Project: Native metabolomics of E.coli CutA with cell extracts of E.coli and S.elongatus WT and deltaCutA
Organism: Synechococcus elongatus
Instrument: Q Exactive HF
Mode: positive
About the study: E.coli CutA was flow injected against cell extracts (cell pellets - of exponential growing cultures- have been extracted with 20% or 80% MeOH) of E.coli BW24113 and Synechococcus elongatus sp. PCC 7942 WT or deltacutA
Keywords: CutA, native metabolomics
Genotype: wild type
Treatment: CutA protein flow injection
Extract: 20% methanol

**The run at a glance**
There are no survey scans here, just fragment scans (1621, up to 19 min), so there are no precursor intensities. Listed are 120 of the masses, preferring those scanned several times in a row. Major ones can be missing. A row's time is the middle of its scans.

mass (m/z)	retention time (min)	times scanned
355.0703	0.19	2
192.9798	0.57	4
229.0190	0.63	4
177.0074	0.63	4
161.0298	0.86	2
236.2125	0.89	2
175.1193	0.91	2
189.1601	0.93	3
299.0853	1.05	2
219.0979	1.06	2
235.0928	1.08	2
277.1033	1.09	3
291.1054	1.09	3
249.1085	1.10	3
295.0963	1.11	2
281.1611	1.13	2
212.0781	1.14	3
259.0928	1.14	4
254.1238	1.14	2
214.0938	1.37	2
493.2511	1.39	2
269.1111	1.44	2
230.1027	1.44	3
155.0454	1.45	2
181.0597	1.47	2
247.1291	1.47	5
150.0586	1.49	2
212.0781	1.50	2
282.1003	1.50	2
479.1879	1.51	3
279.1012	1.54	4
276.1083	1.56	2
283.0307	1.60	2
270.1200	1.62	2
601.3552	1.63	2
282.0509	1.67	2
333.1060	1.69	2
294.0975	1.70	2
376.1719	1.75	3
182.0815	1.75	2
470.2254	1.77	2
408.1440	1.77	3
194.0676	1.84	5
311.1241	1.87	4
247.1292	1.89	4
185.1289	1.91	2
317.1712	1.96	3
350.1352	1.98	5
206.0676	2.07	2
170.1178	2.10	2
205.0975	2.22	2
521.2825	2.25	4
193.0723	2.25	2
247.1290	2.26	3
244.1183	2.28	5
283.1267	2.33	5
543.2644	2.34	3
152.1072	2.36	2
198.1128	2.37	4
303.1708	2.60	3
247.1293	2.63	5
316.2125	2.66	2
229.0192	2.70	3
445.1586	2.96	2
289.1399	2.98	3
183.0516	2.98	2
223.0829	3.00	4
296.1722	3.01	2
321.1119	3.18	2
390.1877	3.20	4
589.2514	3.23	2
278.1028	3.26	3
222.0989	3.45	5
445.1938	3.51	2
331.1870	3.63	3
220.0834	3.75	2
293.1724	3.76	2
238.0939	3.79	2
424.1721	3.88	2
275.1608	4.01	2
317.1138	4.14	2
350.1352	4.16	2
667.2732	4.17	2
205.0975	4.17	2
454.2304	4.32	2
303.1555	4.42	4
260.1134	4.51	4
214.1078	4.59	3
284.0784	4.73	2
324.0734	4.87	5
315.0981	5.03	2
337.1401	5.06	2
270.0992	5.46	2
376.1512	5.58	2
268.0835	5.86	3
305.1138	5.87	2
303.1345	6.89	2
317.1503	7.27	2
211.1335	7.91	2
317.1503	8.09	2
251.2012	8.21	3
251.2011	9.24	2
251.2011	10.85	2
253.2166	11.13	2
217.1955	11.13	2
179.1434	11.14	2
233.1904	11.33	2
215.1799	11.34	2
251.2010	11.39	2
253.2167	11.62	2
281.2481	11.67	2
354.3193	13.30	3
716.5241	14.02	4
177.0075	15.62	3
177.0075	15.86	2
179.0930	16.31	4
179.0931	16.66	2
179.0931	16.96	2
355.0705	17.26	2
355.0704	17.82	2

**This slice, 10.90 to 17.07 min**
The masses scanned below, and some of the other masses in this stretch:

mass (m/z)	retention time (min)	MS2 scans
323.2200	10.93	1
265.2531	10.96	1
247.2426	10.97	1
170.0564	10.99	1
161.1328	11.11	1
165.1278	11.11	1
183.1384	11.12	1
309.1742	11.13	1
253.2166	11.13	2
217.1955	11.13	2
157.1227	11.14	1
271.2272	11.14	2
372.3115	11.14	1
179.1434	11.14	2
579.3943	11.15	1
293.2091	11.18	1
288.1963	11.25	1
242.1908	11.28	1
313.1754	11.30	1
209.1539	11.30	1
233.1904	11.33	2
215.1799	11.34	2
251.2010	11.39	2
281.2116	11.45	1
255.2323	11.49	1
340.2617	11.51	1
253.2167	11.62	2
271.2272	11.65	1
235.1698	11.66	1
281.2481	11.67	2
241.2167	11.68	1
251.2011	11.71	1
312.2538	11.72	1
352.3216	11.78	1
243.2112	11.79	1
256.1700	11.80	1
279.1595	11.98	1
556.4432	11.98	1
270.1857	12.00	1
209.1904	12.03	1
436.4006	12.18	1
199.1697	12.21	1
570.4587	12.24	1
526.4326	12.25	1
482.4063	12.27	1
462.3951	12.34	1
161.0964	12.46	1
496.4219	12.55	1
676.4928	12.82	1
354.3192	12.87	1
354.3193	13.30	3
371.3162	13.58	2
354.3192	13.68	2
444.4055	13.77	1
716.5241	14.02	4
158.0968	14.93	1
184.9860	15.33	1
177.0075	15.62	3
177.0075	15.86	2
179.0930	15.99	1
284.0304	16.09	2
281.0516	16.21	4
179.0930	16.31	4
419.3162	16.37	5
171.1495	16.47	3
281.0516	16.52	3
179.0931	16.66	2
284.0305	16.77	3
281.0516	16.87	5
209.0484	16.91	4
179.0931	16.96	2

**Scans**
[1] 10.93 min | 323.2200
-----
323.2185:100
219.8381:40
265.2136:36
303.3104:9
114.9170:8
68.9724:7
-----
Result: The ion is C17H32NaO4+. This ion alone may not settle the call.

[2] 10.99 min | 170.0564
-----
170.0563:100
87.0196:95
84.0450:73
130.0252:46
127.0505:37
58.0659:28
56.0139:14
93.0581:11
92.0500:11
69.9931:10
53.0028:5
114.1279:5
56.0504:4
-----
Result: C6H8N3O3+; most likely C6H7N3O3 as [M+H]+. No structure assigned.
Possible structures for C6H7N3O3 [M+H]+ (probability): 6-prop-2-enoxy-1H-1,3,5-triazine-2,4-dione, C=CCOc1nc(=O)[nH]c(=O)[nH]1 0.12; 1-prop-2-enyl-1,3,5-triazinane-2,4,6-trione, C=CCn1c(=O)[nH]c(=O)[nH]c1=O 0.12; other 0.76

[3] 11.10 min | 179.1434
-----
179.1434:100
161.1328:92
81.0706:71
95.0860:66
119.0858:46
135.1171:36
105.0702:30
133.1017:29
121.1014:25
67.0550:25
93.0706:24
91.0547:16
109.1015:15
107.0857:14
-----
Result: Fragment formulas: 161.1328 C12H17+, 119.0858 C9H11+, 95.0860 C7H11+, 81.0706 C6H9+. The ion is C12H19O+.
Possible structures for C12H18O [M+H]+ (probability): 2-(cyclohexen-1-yl)cyclohexan-1-one, O=C1CCCCC1C1=CCCCC1 0.11; other 0.89

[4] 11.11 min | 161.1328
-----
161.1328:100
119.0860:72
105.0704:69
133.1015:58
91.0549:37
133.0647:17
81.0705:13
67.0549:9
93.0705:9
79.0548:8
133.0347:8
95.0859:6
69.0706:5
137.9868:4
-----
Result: Assigned ions: 133.1015 C10H13+, 119.0860 C9H11+, 105.0704 C8H9+, 91.0549 C7H7+. The ion is C12H17+.

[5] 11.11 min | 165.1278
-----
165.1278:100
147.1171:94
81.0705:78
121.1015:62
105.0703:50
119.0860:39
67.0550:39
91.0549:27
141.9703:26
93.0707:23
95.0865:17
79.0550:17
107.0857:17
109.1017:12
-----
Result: Fragments: 147.1171 C11H15+, 121.1015 C9H13+, 105.0703 C8H9+, 81.0705 C6H9+. The ion is C11H17O+. Likely class: Organooxygen compounds.

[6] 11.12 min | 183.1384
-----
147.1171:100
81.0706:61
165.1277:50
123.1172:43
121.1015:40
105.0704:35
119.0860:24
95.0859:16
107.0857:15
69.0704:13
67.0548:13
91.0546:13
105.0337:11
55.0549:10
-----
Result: Fragment formulas: 165.1277 C11H17O+, 147.1171 C11H15+, 123.1172 C9H15+, 121.1015 C9H13+, 105.0704 C8H9+, 81.0706 C6H9+. The ion is C11H19O2+.
Possible structures (probability): 6-(3-hexenyl)tetrahydro-2H-pyran-2-one, CCC=CCCC1CCCC(=O)O1 as [M+H]+ 0.11; CC(O)CCCCCC1CCC(=O)O1 as [M+H-H2O]+ (in silico) 0.08; 4-Hydroxy-4-methyl-7-decenoic acid gamma-lactone, CCC=CCCC1(C)CCC(=O)O1 as [M+H]+ 0.03; other 0.78

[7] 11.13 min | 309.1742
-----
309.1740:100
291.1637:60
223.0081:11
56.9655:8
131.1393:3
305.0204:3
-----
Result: Neutral losses: H2O to 291.1637. Formula candidates: C14H29O5S+, score 0.22.

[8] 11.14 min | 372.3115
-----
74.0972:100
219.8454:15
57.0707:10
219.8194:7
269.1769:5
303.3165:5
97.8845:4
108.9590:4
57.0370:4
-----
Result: The ion is C21H42NO4+. This scan alone may not settle the call.

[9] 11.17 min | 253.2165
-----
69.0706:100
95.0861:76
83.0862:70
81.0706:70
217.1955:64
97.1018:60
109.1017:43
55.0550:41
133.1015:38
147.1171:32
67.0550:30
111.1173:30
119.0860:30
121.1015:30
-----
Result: Assigned product ions: 95.0861 C7H11+, 83.0862 C6H11+, 69.0706 C5H9+. The ion is C16H29O2+. Likely class: Fatty Acyls.

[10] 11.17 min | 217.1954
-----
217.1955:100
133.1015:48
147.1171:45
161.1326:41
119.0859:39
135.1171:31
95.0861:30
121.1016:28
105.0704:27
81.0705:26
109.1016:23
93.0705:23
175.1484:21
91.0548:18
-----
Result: Fragments: 161.1326 C12H17+, 147.1171 C11H15+, 133.1015 C10H13+. The ion is C16H25+.

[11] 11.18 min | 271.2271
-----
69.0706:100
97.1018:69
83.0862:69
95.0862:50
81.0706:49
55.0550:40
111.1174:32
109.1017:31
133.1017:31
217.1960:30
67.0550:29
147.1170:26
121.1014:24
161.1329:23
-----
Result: Fragment formulas: 97.1018 C7H13+, 95.0862 C7H11+, 83.0862 C6H11+, 69.0706 C5H9+. The ion is C16H31O3+. Likely class: Fatty Acyls.

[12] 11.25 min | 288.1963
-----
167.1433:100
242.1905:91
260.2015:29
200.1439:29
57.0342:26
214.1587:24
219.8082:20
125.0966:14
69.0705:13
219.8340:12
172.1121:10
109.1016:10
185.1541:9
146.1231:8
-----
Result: Fragments: 260.2015 C17H26NO+, 242.1905 C17H24N+, 167.1433 C11H19O+. The ion is C18H26NO2+.

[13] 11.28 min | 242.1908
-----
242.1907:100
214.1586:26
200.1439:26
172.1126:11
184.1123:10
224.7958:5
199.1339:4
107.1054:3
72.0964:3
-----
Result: Fragments: 214.1586 C15H20N+, 200.1439 C14H18N+. The ion is C17H24N+.

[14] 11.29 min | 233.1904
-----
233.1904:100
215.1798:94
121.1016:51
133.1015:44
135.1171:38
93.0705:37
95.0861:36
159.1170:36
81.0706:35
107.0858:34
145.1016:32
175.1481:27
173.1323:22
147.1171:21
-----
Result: Fragment formulas: 215.1798 C16H23+, 121.1016 C9H13+. The ion is C16H25O+.

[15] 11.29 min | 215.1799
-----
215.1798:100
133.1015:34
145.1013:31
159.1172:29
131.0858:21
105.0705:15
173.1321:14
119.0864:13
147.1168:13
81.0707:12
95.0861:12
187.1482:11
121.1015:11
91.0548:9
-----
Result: Fragment formulas: 173.1321 C13H17+, 159.1172 C12H15+, 145.1013 C11H13+, 133.1015 C10H13+, 131.0858 C10H11+, 105.0705 C8H9+. The ion is C16H23+.

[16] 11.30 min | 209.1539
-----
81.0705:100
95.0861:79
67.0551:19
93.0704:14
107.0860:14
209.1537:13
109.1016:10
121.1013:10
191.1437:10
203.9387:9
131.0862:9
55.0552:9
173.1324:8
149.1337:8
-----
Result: Peaks explained: 95.0861 C7H11+, 93.0704 C7H9+, 81.0705 C6H9+, 67.0551 C5H7+. The ion is C13H21O2+.

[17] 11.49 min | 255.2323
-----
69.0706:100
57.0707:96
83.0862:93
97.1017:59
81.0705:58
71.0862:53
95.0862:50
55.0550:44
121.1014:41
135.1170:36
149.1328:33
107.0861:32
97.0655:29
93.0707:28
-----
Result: Fragments: 97.1017 C7H13+, 83.0862 C6H11+, 81.0705 C6H9+, 71.0862 C5H11+, 69.0706 C5H9+, 57.0707 C4H9+. The ion is C16H31O2+. Likely class: Fatty Acyls.

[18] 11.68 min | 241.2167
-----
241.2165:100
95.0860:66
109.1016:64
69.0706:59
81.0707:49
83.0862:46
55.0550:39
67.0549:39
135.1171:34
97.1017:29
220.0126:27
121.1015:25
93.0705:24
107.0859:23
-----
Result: Assigned product ions: 109.1016 C8H13+, 95.0860 C7H11+. The ion is C15H29O2+.

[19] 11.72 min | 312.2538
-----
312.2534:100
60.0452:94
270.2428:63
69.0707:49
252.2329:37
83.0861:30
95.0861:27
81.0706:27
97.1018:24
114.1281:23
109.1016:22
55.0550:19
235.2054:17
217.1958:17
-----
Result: Fragment formulas: 270.2428 C16H32NO2+, 252.2329 C16H30NO+, 69.0707 C5H9+, 60.0452 C2H6NO+. The ion is C18H34NO3+.

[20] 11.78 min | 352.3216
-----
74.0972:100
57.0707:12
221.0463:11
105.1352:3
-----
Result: Peaks explained: 74.0972 C4H12N+, 57.0707 C4H9+. The ion is C22H42NO2+.

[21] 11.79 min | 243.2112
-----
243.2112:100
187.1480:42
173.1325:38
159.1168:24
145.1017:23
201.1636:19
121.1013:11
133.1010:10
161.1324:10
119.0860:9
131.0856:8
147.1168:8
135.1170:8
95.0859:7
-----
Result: The ion is C18H27+.
Possible structures for C18H28O [M+H-H2O]+ (probability): CCC=CCC=CCC=CC=CC(O)CC=CCC (in silico) 0.04; CCC=CCC=CC=CC(O)CC=CCC=CCC (in silico) 0.03; CCC=CCC=CCC=CCC=CC=CC(O)CC (in silico) 0.03; other 0.90

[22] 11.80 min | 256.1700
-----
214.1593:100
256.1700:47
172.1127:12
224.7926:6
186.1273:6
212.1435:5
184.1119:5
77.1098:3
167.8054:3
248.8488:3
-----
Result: Fragments: 214.1593 C15H20N+, 186.1273 C13H16N+, 172.1127 C12H14N+. The ion is C17H22NO+.

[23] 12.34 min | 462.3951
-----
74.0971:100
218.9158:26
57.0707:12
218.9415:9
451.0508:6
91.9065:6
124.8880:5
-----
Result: Assigned product ions: 74.0971 C4H12N+, 57.0707 C4H9+. Best ion formula, uncertain: C29H52NO3+.

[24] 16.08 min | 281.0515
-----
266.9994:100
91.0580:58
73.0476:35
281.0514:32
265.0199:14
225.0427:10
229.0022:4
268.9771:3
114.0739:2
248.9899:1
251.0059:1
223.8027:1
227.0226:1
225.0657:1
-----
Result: Likely siloxane background ion.

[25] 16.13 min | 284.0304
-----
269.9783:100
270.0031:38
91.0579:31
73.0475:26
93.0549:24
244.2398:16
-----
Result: Likely inorganic or metal-containing ion. This scan alone may not settle the call.

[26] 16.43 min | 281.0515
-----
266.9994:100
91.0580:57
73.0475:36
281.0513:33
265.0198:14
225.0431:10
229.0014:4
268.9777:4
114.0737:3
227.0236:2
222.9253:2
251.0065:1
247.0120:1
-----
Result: Likely siloxane background ion.

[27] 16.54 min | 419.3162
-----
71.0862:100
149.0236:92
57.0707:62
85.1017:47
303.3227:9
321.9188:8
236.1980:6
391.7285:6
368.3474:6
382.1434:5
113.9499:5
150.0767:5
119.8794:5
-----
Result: By mass alone: 150.0767 C5H12NO4+, 85.1017 C6H13+.

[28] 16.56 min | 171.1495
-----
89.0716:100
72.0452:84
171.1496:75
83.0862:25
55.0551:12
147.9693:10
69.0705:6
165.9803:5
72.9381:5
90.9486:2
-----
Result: Fragments: 89.0716 C3H9N2O+, 83.0862 C6H11+, 72.0452 C3H6NO+, 55.0551 C4H7+. C9H19N2O+; most likely C9H18N2O as [M+H]+. No structure assigned.
Possible structures for C9H18N2O [M+H]+ (probability): 3-Cyclohexyl-1,1-dimethylurea, CN(C)C(=O)NC1CCCCC1 0.28; other 0.72

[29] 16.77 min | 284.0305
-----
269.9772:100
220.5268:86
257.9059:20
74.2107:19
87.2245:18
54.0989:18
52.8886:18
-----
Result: Likely inorganic or metal-containing ion. This scan alone may not settle the call.

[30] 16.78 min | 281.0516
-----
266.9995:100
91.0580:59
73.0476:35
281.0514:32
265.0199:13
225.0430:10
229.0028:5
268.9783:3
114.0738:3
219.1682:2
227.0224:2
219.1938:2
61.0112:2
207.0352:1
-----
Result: Likely siloxane background ion.

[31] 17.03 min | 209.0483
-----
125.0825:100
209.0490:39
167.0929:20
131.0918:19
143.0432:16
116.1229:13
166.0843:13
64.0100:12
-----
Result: Unassigned.

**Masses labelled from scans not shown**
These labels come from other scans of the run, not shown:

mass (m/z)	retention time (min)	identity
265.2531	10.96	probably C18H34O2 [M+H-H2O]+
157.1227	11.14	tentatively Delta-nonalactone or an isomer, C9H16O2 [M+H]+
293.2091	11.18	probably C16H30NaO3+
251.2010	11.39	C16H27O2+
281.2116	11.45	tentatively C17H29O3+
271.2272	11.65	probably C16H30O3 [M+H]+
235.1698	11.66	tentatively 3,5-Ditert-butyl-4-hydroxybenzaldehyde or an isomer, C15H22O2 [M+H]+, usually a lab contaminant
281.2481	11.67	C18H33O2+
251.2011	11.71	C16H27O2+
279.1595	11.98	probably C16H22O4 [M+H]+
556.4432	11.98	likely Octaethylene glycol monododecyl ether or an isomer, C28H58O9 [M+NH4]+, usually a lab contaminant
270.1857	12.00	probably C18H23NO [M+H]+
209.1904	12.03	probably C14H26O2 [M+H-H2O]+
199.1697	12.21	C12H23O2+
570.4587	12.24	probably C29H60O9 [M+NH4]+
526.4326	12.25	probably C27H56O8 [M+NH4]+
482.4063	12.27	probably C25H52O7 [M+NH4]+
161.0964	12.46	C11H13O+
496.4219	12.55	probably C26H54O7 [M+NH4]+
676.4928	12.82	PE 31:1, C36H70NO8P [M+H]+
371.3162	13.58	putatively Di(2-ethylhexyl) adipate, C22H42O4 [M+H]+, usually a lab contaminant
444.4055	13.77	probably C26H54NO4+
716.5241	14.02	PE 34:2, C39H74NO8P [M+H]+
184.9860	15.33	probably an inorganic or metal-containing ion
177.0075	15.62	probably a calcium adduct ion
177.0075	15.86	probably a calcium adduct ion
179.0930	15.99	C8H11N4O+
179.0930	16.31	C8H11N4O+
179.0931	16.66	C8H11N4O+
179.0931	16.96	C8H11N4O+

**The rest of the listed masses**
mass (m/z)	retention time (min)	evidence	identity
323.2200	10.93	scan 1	probably C17H32NaO4+
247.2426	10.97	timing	probably [M+H-2H2O]+ of the molecule that gives 265.2531 (C18H34O2)
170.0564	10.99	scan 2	probably C6H7N3O3 [M+H]+
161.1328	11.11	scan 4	C12H17+
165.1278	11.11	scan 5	C11H17O+
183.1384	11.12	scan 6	C11H19O2+
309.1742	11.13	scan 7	unlabelled
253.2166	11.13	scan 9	C16H29O2+
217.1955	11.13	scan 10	C16H25+
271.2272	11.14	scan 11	C16H31O3+
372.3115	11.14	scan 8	probably C21H42NO4+
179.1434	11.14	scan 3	C12H19O+
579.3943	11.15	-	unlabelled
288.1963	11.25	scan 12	C18H26NO2+
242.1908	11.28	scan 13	C17H24N+
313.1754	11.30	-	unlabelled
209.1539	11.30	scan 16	C13H21O2+
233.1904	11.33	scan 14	C16H25O+
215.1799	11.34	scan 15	C16H23+
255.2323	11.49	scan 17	C16H31O2+
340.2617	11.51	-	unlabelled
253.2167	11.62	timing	probably [M+H-H2O]+ of the molecule that gives 271.2272 (C16H30O3)
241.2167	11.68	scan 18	C15H29O2+
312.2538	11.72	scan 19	C18H34NO3+
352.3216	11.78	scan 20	C22H42NO2+
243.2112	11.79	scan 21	C18H27+
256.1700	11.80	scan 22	C17H22NO+
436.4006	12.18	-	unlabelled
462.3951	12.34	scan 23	tentatively C29H52NO3+
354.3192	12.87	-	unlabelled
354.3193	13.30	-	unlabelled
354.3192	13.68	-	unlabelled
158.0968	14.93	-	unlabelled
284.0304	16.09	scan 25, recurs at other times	probably an inorganic or metal-containing ion (perhaps background, or a peak's tail)
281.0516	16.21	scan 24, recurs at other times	probably a siloxane background ion (perhaps background, or a peak's tail)
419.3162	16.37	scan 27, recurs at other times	unlabelled (perhaps background, or a peak's tail)
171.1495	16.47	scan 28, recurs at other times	probably C9H18N2O [M+H]+ (perhaps background, or a peak's tail)
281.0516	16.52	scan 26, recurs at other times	probably a siloxane background ion (perhaps background, or a peak's tail)
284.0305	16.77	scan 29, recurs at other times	probably an inorganic or metal-containing ion (perhaps background, or a peak's tail)
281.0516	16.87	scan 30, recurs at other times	probably a siloxane background ion (perhaps background, or a peak's tail)
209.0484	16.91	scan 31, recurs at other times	unlabelled (perhaps background, or a peak's tail)

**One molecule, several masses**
- At 10.96 min, 2 masses probably come from one molecule, C18H34O2: 265.2531 [M+H-H2O]+ and 247.2426 [M+H-2H2O]+.
- At 11.65 min, 2 masses probably come from one molecule, C16H30O3: 271.2272 [M+H]+ and 253.2167 [M+H-H2O]+.